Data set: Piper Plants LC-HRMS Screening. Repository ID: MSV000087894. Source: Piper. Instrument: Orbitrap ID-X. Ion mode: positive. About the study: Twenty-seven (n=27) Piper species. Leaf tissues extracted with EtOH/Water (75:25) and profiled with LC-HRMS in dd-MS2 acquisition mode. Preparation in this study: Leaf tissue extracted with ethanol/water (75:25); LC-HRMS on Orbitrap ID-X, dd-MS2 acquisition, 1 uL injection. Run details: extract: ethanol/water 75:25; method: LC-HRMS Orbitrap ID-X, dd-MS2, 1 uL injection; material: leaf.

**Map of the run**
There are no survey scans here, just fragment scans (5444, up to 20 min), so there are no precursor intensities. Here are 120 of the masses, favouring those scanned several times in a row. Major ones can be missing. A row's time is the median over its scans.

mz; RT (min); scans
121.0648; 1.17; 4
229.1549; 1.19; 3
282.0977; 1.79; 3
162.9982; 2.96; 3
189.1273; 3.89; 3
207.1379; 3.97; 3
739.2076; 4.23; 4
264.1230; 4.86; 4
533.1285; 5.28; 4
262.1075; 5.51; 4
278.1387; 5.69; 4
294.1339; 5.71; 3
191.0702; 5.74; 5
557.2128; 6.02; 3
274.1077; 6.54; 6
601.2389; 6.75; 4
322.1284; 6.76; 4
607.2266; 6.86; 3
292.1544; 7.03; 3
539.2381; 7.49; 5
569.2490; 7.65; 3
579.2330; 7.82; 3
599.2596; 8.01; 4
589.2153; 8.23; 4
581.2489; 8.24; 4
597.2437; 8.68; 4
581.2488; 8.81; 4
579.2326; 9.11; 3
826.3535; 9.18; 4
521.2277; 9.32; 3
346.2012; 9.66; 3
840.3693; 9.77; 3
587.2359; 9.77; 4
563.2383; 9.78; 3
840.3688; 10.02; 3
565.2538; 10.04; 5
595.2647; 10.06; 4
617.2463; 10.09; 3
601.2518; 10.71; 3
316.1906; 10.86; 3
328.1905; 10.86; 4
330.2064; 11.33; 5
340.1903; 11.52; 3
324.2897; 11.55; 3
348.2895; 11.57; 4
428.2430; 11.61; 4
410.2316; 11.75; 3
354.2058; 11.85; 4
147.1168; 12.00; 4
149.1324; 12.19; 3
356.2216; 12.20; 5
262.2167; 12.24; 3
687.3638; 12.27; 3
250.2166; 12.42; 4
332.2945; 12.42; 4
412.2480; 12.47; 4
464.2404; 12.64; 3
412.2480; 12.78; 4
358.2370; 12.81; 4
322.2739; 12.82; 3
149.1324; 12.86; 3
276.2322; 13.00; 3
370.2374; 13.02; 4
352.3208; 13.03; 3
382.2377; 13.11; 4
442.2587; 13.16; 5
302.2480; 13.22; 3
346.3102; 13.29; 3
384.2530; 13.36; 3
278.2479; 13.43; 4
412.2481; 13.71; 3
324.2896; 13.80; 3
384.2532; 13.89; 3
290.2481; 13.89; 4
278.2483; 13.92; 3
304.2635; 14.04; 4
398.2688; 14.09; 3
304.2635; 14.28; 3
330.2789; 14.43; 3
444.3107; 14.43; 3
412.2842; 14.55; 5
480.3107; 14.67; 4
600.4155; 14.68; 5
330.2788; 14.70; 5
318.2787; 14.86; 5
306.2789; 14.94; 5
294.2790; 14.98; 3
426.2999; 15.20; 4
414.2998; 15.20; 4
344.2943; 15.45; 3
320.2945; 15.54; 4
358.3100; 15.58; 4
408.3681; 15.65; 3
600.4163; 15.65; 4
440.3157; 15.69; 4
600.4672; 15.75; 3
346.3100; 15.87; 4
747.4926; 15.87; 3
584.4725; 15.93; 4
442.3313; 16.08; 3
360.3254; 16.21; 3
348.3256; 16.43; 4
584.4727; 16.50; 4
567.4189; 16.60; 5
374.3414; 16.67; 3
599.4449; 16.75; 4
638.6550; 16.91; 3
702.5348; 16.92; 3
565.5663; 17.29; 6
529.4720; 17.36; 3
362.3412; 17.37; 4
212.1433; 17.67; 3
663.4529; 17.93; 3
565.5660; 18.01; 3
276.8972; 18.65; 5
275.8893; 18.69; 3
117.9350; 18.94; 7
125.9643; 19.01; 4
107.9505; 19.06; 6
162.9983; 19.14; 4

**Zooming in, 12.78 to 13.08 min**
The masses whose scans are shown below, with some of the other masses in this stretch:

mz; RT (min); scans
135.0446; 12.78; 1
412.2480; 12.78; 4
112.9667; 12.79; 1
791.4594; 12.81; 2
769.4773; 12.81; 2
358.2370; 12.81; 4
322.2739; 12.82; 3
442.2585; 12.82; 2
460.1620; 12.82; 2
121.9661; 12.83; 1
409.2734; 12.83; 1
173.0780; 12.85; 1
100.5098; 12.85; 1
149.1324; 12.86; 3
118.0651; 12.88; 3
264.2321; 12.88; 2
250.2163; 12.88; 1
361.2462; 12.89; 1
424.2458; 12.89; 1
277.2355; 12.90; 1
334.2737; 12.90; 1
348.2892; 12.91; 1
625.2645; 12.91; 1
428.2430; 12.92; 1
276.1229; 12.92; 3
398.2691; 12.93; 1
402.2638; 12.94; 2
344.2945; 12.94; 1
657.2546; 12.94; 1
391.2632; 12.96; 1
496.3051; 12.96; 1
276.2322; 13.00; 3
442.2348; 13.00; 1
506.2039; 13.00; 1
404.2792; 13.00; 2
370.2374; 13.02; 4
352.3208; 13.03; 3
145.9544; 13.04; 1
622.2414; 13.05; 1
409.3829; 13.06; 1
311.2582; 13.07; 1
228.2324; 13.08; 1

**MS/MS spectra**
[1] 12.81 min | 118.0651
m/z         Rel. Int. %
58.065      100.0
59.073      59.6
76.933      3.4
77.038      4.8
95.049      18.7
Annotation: Ion formula C8H8N+; adduct and structure open.

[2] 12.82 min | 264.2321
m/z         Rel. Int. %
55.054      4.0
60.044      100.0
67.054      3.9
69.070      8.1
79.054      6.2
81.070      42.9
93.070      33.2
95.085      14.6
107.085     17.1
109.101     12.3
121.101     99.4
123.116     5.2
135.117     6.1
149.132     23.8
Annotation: Ion formula C17H30NO+; adduct and structure open. Likely class: Prenol lipids.
Structure candidates for C17H29NO [M+H]+, most likely first: CC(=O)NC1(C)CCC(C(C)=CC=CC(C)C)CC1 16% | CC(=O)NC(C)(CCC=C(C)C)C1CC=C(C)CC1 (in silico) 6% | CC(=O)NC12CCCC(C)(CCC3C1CC3(C)C)C2 4% | other 74%

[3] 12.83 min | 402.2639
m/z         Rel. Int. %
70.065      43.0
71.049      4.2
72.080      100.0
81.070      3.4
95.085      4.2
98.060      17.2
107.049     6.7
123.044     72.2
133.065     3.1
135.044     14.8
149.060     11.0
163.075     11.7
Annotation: Best ion formula, uncertain: C24H36NO4+.

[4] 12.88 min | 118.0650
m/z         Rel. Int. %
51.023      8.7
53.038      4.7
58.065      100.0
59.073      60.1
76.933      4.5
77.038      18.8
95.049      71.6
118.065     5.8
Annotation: Ion formula C8H8N+; adduct and structure open.

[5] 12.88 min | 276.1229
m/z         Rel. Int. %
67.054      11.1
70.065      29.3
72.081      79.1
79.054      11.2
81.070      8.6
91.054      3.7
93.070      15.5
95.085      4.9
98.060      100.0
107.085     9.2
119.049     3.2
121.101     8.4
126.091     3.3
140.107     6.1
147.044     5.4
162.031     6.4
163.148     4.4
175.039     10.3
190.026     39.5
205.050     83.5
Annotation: Ion formula C15H18NO4+; adduct and structure open. Likely class: Benzodioxoles.

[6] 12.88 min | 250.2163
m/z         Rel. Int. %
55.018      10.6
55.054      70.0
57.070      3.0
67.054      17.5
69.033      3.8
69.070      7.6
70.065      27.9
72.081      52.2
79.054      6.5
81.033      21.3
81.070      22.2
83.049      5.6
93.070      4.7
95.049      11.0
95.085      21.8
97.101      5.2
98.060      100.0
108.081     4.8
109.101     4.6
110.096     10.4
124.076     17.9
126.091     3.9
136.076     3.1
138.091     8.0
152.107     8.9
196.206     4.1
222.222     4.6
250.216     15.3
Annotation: Ion formula C16H28NO+; adduct and structure open.

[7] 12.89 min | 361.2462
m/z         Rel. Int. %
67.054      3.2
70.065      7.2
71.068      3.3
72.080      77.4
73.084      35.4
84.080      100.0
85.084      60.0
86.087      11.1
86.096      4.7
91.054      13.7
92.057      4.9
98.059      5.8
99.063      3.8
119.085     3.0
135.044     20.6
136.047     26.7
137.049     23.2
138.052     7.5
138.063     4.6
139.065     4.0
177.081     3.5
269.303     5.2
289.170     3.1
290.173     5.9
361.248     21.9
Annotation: Small ions: 98.059 C5H8NO+, 91.054 C7H7+, 84.080 C5H10N+, 72.080 C4H10N+, 70.065 C4H8N+. Possible markers: 84.080 (lysine or pipecolate immonium). No confident formula. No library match.

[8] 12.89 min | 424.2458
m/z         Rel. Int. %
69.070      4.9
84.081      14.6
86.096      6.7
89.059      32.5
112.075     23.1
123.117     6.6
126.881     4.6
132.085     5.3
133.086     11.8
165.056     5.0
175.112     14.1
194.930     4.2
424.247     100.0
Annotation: Best ion formula, uncertain: C24H35NNaO4+. Another ion of the same compound would help confirm this.

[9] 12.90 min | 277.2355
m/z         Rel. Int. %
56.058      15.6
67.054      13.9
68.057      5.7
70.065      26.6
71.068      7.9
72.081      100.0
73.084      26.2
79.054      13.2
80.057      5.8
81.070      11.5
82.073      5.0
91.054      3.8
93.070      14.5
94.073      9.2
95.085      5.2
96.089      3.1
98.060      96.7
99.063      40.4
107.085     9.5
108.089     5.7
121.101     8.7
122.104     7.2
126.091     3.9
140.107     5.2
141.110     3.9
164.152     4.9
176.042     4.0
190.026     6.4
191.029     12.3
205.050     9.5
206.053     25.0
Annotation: A weak lead: FA 14:3 amide of pyrrolidine, C18H29NO, [M+H]+. What was isolated is the M+1 isotope of that ion.

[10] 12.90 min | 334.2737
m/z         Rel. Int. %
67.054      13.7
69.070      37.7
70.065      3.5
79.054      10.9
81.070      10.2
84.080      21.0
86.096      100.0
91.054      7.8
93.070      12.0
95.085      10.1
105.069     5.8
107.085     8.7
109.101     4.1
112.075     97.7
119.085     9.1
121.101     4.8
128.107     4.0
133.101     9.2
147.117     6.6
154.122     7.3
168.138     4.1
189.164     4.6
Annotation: Ion formula C21H36NO2+; adduct and structure open.

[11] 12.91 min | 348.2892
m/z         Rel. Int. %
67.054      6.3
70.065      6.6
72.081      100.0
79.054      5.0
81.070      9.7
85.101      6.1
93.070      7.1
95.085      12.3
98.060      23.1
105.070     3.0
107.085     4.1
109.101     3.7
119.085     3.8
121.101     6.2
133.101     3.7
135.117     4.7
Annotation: Ion formula C22H38NO2+; adduct and structure open.

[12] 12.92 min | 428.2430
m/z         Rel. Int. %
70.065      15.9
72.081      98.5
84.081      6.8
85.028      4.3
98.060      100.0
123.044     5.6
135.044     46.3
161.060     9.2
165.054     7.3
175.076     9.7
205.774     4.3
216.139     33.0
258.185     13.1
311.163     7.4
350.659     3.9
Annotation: Best ion formula, uncertain: C25H34NO5+.

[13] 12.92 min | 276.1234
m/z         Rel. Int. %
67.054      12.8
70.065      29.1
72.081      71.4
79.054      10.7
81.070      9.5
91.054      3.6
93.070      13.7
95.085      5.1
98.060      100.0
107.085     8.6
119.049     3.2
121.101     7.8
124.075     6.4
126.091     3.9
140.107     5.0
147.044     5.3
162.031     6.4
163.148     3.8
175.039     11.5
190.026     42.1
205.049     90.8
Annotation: Ion formula C15H18NO4+; adduct and structure open.

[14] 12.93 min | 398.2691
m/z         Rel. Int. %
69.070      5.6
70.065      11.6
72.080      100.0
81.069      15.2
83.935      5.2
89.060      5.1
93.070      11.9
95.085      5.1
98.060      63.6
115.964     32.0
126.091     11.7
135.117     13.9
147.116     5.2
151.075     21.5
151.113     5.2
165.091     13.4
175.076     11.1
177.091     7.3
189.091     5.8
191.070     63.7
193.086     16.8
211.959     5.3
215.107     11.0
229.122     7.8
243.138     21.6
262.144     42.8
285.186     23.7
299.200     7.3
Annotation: Best ion formula, uncertain: C25H36NO3+.

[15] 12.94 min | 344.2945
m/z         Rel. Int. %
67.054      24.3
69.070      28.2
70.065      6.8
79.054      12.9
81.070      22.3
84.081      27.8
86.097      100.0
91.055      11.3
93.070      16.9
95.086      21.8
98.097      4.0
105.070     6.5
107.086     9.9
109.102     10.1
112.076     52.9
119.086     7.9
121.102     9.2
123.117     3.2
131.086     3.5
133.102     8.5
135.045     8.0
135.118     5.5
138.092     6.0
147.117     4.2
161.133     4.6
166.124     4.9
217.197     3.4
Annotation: Likely the lipid FA 18:4 amide of piperidine (C23H37NO, [M+H]+).

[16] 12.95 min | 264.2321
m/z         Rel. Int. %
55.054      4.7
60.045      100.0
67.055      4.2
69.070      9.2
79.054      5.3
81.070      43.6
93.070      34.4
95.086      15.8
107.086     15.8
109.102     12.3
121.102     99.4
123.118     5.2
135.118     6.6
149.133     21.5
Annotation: Ion formula C17H30NO+; adduct and structure open. Likely class: Prenol lipids.
Structure candidates for C17H29NO [M+H]+, most likely first: CC(=O)NC1(C)CCC(C(C)=CC=CC(C)C)CC1 16% | CC(=O)NC(C)(CCC=C(C)C)C1CC=C(C)CC1 (in silico) 6% | CC(=O)NC12CCCC(C)(CCC3C1CC3(C)C)C2 4% | other 74%

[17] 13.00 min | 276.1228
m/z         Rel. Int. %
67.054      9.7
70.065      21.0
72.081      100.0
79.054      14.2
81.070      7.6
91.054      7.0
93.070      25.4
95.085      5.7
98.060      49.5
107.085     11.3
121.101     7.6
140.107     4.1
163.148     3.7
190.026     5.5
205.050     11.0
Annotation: Ion formula C15H18NO4+; adduct and structure open. Likely class: Benzodioxoles.

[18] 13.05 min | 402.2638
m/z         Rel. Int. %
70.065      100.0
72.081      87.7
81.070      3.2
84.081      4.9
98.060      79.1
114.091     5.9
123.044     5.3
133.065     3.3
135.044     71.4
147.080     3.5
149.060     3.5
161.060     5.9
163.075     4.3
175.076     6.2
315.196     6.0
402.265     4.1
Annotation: C24H36NO4+; most likely C24H35NO4 as [M+H]+. No structure assigned. Likely class: Benzodioxoles.

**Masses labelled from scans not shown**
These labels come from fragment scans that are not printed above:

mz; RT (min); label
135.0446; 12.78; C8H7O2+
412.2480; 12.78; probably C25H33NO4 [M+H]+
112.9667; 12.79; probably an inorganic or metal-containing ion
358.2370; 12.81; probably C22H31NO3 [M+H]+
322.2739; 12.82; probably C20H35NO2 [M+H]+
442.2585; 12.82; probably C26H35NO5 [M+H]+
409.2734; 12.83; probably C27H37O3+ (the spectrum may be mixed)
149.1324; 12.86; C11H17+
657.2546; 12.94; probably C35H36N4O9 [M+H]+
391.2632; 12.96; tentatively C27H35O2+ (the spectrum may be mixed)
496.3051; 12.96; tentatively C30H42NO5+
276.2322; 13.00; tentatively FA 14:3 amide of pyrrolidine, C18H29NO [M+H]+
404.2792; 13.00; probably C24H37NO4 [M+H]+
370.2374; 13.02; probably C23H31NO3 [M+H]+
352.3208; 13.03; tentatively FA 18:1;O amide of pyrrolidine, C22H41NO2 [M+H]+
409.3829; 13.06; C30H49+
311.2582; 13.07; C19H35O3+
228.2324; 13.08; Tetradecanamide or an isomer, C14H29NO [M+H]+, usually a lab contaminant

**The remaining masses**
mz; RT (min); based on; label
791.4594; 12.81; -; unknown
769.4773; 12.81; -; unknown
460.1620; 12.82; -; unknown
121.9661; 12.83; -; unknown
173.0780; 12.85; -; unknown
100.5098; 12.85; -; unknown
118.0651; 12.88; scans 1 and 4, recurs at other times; probably C8H8N+ (perhaps background, or a peak's tail)
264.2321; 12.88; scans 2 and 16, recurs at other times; C17H30NO+ (perhaps background, or a peak's tail)
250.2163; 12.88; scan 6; C16H28NO+
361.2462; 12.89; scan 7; unknown
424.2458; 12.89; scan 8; tentatively C24H35NNaO4+
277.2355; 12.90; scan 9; perhaps an isotope peak of C18H30NO+
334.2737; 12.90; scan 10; C21H36NO2+
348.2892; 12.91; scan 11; C22H38NO2+
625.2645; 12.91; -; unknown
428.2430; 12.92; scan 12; tentatively C25H34NO5+
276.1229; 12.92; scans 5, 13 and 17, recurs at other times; C15H18NO4+ (perhaps background, or a peak's tail)
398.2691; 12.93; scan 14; tentatively C25H36NO3+
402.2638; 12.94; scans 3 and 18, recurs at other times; probably C24H35NO4 [M+H]+ (perhaps background, or a peak's tail)
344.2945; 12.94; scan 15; likely FA 18:4 amide of piperidine, C23H37NO [M+H]+
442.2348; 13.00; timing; probably [M+K]+ of the molecule that gives 404.2792 (C24H37NO4)
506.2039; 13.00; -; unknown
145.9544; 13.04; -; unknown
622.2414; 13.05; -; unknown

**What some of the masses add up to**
- At 13.00 min, 2 masses probably come from one molecule, C24H37NO4: 404.2792 [M+H]+ and 442.2348 [M+K]+.